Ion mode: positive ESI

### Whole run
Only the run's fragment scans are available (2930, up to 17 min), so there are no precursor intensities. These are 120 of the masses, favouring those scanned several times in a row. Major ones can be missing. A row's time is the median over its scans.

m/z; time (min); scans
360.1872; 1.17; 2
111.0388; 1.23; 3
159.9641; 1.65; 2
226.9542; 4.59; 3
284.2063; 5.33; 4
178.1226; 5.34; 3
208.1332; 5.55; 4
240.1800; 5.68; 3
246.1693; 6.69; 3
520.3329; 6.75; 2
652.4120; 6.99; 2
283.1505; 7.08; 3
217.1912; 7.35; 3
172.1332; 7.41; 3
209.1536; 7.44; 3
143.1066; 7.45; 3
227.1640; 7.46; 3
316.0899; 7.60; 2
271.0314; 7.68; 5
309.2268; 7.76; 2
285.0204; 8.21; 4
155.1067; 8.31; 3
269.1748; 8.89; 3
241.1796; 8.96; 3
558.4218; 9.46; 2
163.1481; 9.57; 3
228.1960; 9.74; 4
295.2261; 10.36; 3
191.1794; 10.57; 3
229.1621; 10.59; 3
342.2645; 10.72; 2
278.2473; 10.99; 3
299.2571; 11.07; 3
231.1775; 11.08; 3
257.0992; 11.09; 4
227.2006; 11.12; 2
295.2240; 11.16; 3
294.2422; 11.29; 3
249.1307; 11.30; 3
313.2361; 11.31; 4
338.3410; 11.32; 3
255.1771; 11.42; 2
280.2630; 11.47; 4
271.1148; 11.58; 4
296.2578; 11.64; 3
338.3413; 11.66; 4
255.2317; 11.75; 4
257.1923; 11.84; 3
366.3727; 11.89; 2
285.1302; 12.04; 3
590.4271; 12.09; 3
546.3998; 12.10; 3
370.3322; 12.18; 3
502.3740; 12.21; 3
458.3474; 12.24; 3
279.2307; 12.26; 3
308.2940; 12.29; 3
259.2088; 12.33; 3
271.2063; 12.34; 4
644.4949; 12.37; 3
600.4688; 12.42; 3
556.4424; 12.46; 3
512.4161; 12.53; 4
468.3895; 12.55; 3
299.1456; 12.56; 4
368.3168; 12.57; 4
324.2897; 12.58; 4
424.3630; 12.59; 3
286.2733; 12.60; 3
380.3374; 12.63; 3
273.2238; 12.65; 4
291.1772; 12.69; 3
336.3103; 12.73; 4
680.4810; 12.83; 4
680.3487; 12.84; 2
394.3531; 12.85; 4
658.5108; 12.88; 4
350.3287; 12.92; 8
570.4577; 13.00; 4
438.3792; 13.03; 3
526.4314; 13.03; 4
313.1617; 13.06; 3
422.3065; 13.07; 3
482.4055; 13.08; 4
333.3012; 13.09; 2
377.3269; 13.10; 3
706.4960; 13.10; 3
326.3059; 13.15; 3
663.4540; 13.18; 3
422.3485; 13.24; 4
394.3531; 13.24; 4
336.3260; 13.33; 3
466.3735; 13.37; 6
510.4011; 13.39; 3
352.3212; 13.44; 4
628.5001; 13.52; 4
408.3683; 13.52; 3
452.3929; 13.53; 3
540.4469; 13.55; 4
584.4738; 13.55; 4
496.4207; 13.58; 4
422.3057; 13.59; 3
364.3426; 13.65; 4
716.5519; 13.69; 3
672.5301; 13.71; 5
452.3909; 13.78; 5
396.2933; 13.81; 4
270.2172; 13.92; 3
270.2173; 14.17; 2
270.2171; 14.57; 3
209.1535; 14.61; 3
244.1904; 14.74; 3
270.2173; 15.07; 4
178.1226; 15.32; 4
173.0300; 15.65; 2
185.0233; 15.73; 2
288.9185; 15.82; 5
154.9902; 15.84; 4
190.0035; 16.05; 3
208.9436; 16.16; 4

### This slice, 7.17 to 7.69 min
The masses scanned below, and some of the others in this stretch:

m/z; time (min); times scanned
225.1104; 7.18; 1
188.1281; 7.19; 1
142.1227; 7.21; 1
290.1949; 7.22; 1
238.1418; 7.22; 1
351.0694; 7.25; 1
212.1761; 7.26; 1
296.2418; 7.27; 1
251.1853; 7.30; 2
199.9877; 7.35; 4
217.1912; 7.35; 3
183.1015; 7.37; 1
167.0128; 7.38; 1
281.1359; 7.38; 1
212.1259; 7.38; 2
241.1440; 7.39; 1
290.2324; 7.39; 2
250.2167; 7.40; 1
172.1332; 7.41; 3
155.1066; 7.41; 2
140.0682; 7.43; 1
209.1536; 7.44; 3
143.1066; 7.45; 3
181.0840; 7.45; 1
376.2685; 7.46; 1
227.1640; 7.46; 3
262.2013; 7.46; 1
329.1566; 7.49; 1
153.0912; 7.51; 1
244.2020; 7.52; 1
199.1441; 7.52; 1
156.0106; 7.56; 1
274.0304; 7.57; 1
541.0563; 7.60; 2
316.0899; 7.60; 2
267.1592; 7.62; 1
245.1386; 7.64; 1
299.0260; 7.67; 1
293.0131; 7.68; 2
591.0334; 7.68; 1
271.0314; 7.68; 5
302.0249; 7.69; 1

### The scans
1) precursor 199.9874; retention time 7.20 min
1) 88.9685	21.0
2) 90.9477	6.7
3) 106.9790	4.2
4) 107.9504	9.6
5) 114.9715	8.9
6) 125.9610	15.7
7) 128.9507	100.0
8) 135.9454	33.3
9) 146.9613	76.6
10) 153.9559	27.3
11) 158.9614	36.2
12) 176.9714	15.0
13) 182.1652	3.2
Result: Reads as inorganic or metal-containing ion.

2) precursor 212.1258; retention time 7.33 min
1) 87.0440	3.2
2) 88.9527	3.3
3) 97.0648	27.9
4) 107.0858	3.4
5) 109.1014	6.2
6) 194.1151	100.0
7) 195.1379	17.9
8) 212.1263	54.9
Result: Best ion formula, uncertain: C9H19NNaO3+. A better scan would help confirm this.
Peak formulas, by exact mass: 212.1263: precursor; 194.1151: C9H17NNaO2+ loss of H2O; 109.1014: C8H13+; 97.0648: C6H9O+

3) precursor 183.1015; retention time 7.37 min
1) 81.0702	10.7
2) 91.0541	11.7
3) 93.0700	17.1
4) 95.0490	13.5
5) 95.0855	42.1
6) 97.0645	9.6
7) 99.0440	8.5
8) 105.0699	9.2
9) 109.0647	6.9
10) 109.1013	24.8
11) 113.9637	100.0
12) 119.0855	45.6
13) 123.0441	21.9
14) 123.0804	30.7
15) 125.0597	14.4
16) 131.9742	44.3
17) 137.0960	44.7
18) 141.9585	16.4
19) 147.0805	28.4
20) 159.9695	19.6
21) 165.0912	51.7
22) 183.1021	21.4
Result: Ion formula C10H15O3+; adduct and structure open.
Peak formulas, by exact mass: 183.1021: precursor; 165.0912: C10H13O2+ loss of H2O; 147.0805: C10H11O+ loss of 2 H2O; 137.0960: C9H13O+ loss of CH2O2; 125.0597: C7H9O2+ loss of C3H6O; 123.0804: C8H11O+ loss of C2H4O2; 123.0441: C7H7O2+ loss of C3H8O; 119.0855: C9H11+ loss of CH2O2 + H2O; 109.1013: C8H13+ loss of C2H2O3; 109.0647: C7H9O+ loss of C3H6O2; 105.0699: C8H9+ loss of C2H6O3; 99.0440: C5H7O2+ loss of C5H8O; 97.0645: C6H9O+ loss of C4H6O2; 95.0855: C7H11+ loss of C3H4O3; 95.0490: C6H7O+ loss of C4H8O2; 93.0700: C7H9+ loss of C3H6O3; 91.0541: C7H7+ loss of C3H8O3; 81.0702: C6H9+

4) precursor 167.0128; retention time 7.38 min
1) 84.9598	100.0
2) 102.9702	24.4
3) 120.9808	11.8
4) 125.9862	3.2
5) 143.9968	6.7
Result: Reads as inorganic or metal-containing ion.

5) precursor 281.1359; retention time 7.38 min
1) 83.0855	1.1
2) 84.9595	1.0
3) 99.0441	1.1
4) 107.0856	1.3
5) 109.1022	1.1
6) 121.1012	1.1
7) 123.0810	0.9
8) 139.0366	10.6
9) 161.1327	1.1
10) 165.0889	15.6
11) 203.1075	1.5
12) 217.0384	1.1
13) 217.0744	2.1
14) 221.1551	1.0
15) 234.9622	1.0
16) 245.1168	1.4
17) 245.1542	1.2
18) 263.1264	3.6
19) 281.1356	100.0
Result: Best ion formula, uncertain: C13H22NaO5+.
Peak formulas, by exact mass: 281.1356: precursor; 263.1264: C13H20NaO4+ loss of H2O; 203.1075: C13H15O2+; 165.0889: C8H14NaO2+; 161.1327: C12H17+; 139.0366: C5H8NaO3+; 123.0810: C8H11O+; 121.1012: C9H13+; 107.0856: C8H11+; 99.0441: C5H7O2+; 83.0855: C6H11+

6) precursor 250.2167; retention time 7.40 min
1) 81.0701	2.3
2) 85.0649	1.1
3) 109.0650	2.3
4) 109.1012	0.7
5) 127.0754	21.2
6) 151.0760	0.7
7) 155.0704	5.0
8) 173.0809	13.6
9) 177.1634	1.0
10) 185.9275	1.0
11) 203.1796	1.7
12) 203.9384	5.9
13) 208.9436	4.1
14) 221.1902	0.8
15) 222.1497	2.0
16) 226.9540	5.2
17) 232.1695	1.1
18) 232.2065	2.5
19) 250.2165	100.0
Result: Best ion formula, uncertain: C16H28NO+. The call may need more than this one scan.

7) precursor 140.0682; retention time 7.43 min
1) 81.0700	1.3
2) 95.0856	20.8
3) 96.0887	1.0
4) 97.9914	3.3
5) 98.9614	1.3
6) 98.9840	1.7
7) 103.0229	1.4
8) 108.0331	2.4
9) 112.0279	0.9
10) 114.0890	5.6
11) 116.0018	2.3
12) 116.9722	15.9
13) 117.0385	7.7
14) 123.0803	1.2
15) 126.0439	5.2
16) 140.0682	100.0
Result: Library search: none. Formula: undetermined.

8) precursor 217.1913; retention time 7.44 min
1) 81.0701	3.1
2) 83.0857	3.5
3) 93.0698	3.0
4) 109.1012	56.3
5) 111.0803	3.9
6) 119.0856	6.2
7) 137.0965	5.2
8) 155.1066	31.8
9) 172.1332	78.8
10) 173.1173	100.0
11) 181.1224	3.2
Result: The ion at 109.1012 would be the monomer if this is a proton-bound dimer. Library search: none. Formula: undetermined. Mass differences fit C2H7N to 172.1332. Small ions: 109.1012 C8H13+.

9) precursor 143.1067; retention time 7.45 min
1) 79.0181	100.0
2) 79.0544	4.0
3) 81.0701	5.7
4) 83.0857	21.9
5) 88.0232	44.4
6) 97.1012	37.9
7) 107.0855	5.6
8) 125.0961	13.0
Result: Ion C8H15O2+, likely [M+H]+ of C8H14O2; structure open. Some main peaks are unassigned, so the spectrum may be mixed.

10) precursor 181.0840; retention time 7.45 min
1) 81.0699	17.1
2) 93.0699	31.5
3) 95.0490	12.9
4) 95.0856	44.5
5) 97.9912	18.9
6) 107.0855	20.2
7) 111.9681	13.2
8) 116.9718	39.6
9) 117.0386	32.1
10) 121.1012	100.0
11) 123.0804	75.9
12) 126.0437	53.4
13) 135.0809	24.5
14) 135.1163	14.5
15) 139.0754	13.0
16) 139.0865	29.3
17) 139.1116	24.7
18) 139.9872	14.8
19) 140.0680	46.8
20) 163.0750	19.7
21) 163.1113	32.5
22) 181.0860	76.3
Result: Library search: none. Formula: undetermined. Small ions: 123.0804 C8H11O+, 121.1012 C9H13+, 107.0855 C8H11+, 95.0856 C7H11+, 81.0699 C6H9+.

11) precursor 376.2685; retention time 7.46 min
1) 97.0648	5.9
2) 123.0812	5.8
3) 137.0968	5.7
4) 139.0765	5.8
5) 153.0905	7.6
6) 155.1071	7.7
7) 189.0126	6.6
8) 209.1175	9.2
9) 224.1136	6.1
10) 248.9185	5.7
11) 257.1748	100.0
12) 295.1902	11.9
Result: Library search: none. Ranked ion formulas (unconfirmed): C19H38NO6+, score 0.73. Under C19H38NO6+: fragment formulas: 295.1902 C17H27O4+, 257.1748 C14H25O4+, 224.1136 C8H18NO6+, 155.1071 C9H15O2+, 153.0905 C9H13O2+, 137.0968 C9H13O+, 123.0812 C8H11O+, 97.0648 C6H9O+.

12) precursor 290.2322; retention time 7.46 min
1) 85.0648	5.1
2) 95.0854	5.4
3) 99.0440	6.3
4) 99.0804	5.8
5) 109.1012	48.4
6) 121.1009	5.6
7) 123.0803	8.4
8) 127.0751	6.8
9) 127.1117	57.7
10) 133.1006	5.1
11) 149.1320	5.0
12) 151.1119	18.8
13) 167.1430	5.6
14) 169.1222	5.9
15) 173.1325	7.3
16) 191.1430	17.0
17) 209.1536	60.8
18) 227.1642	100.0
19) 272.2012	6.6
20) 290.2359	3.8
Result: Best ion formula, uncertain: C15H32NO4+.
Peak formulas, by exact mass: 290.2359: precursor; 227.1642: C13H23O3+; 209.1536: C13H21O2+; 191.1430: C13H19O+; 173.1325: C13H17+; 151.1119: C10H15O+; 149.1320: C11H17+; 133.1006: C10H13+; 127.1117: C8H15O+; 127.0751: C7H11O2+; 123.0803: C8H11O+; 121.1009: C9H13+; 109.1012: C8H13+; 99.0804: C6H11O+; 99.0440: C5H7O2+; 95.0854: C7H11+; 85.0648: C5H9O+

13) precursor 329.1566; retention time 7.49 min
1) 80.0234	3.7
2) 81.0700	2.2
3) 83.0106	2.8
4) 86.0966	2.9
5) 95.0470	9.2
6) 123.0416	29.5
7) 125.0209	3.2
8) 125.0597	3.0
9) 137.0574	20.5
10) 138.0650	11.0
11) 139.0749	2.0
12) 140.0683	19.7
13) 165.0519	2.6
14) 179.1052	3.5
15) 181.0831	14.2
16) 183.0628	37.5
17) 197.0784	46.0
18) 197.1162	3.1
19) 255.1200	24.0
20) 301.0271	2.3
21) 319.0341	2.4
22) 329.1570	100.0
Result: Ion C14H26NaO7+, likely [M+Na]+ of C14H26O7; structure open.
Peak formulas, by exact mass: 329.1570: precursor; 255.1200: C11H20NaO5+ loss of C3H6O2; 197.1162: C11H17O3+; 197.0784: C8H14NaO4+; 183.0628: C7H12NaO4+; 181.0831: C8H14NaO3+; 179.1052: C9H16NaO2+; 165.0519: C7H10NaO3+; 139.0749: C8H11O2+; 137.0574: C6H10NaO2+; 125.0597: C7H9O2+; 125.0209: C4H6NaO3+; 123.0416: C5H8NaO2+; 95.0470: C4H8NaO+; 83.0106: C2H4NaO2+; 81.0700: C6H9+

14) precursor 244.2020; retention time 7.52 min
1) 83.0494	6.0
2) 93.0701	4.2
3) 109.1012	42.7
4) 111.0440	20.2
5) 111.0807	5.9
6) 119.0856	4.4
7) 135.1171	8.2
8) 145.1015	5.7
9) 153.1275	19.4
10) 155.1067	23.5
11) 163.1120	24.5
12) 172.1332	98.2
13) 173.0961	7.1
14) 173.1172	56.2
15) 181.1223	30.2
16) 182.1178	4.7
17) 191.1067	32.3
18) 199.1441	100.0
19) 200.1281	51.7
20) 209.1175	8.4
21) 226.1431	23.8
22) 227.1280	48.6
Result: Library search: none. Formula: undetermined. Mass differences fit C2H7N to 199.1441. Small ions: 155.1067 C9H15O2+, 153.1275 C10H17O+, 135.1171 C10H15+, 111.0807 C7H11O+, 109.1012 C8H13+, 83.0494 C5H7O+.

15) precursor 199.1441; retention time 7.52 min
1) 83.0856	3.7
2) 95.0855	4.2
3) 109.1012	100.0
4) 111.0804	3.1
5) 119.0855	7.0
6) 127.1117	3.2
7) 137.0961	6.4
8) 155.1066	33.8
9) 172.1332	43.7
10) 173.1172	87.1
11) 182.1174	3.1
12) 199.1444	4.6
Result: Ion formula C10H19N2O2+; adduct and structure open.
Peak formulas, by exact mass: 199.1444: precursor; 172.1332: C9H18NO2+ loss of HCN; 155.1066: C9H15O2+ loss of CH4N2; 137.0961: C9H13O+ loss of CH6N2O; 119.0855: C9H11+; 109.1012: C8H13+ loss of C2H6N2O2; 95.0855: C7H11+

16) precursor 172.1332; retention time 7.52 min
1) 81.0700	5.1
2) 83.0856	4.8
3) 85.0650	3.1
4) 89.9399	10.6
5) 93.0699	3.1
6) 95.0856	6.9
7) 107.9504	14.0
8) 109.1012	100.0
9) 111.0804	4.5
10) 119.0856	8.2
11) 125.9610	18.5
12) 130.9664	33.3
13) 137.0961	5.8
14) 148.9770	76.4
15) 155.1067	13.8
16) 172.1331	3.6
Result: Ion C9H18NO2+, likely [M+NH4]+ of C9H14O2; structure open. Some main peaks are unassigned, so the spectrum may be mixed.

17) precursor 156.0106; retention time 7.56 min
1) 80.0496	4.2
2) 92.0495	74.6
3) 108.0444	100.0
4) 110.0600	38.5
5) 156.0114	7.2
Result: [M+H-H2O]+ of C6H7NO3S; best candidate, uncertain: Sulfanilic acid, Nc1ccc(S(=O)(=O)O)cc1. Likely class: Benzene and substituted derivatives.
Peak formulas, by exact mass: 156.0114: precursor; 108.0444: C6H6NO+ loss of OS; 92.0495: C6H6N+ loss of O2S; 80.0496: C5H6N+ loss of CO2S
Chance of each structure for C6H7NO3S [M+H-H2O]+: Sulfanilic acid, Nc1ccc(S(=O)(=O)O)cc1 (0.55); none of these (0.45)

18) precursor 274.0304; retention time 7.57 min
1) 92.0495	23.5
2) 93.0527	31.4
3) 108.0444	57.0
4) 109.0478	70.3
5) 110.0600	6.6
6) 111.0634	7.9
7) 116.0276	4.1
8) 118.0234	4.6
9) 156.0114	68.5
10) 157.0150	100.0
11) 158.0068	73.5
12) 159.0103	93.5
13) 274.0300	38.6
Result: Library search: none. Formula: undetermined. Small ions: 108.0444 C6H6NO+, 92.0495 C6H6N+.

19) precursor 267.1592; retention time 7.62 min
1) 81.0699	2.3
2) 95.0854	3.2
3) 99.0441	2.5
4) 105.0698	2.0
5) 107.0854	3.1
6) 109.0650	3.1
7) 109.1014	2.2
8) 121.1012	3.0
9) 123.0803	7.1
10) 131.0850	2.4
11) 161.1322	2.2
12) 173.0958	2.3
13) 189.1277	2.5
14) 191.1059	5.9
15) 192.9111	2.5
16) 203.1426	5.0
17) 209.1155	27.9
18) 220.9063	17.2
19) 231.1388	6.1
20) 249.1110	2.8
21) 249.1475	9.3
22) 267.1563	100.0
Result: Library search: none. Formula: undetermined. Mass differences fit 2 H2O to 231.1388, CH2O2 + H2O to 203.1426, C6H10O4 to 121.1012. Small ions: 161.1322 C12H17+, 131.0850 C10H11+, 121.1012 C9H13+, 109.1014 C8H13+, 109.0650 C7H9O+, 107.0854 C8H11+, 105.0698 C8H9+, 99.0441 C5H7O2+, 95.0854 C7H11+, 81.0699 C6H9+.

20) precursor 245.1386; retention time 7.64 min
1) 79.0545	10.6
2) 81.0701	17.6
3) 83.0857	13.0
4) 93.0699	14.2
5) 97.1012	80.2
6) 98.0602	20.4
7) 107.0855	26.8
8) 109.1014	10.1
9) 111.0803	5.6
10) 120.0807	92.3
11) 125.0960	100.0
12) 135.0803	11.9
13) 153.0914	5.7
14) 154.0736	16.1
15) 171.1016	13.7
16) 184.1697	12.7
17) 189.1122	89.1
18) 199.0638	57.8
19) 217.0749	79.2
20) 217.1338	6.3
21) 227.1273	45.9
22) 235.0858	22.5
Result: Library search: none. Formula: undetermined. Mass differences fit H2O to 227.1273, C6H10O5 to 83.0857. Small ions: 120.0807 C8H10N+, 109.1014 C8H13+, 107.0855 C8H11+, 98.0602 C5H8NO+, 97.1012 C7H13+, 93.0699 C7H9+, 83.0857 C6H11+, 81.0701 C6H9+, 79.0545 C6H7+.

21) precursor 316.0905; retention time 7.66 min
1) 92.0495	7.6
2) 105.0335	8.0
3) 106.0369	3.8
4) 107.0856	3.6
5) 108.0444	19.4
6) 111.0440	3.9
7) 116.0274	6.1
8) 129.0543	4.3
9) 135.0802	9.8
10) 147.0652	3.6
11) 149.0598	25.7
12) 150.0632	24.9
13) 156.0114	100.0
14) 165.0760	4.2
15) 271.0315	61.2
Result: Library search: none. Ranked ion formulas (unconfirmed): C13H13F3N3O3+, score 0.12. Small ions: 108.0444 C6H6NO+, 92.0495 C6H6N+.

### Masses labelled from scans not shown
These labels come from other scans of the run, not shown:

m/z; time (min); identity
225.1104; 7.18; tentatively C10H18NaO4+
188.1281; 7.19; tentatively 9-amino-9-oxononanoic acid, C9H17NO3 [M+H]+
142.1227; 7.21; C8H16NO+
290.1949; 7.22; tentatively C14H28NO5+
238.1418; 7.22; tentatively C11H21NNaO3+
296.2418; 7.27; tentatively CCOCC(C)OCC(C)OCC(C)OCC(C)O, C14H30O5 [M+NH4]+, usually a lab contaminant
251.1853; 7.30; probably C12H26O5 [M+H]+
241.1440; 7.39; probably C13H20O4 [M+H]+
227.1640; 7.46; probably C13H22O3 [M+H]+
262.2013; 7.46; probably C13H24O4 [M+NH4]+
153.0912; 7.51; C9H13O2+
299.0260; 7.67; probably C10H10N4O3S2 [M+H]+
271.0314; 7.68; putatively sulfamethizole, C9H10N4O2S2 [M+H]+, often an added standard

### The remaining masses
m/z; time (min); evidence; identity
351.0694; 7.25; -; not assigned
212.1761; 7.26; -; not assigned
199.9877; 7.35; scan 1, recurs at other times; probably an inorganic or metal-containing ion (perhaps background, or a peak's tail)
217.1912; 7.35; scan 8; not assigned
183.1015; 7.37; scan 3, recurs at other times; C10H15O3+ (perhaps background, or a peak's tail)
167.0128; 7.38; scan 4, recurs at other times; probably an inorganic or metal-containing ion (perhaps background, or a peak's tail)
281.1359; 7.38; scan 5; tentatively C13H22NaO5+
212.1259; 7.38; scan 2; tentatively C9H19NNaO3+
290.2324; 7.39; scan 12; tentatively C15H32NO4+
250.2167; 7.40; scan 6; tentatively C16H28NO+
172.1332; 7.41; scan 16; probably C9H14O2 [M+NH4]+ (the spectrum may be mixed)
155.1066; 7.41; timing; probably [M+H]+ of the molecule that gives 172.1332 (C9H14O2)
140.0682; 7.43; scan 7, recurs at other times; not assigned (perhaps background, or a peak's tail)
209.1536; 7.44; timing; probably [M+H-H2O]+ of the molecule that gives 227.1640 (C13H22O3)
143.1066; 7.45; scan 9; probably C8H14O2 [M+H]+ (the spectrum may be mixed)
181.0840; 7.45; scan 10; not assigned
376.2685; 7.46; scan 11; not assigned
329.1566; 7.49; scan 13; probably C14H26O7 [M+Na]+
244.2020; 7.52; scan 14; not assigned
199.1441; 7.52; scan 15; C10H19N2O2+
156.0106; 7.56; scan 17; tentatively Sulfanilic acid, C6H7NO3S [M+H-H2O]+, usually a lab contaminant
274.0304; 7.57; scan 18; not assigned
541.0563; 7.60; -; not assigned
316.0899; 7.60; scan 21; not assigned
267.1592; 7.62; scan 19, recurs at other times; not assigned (perhaps background, or a peak's tail)
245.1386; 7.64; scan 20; not assigned
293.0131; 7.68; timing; probably [M+Na]+ of the molecule that gives 271.0314 (putatively sulfamethizole), often an added standard
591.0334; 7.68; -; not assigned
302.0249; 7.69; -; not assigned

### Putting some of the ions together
- At 7.41 min, 2 masses probably come from one molecule, C9H14O2: 172.1332 [M+NH4]+ and 155.1066 [M+H]+.
- At 7.46 min, 2 masses probably come from one molecule, C13H22O3: 227.1640 [M+H]+ and 209.1536 [M+H-H2O]+.
- At 7.68 min, 2 masses probably come from one molecule, putatively sulfamethizole (C9H10N4O2S2), often an added standard: 271.0314 [M+H]+ and 293.0131 [M+Na]+.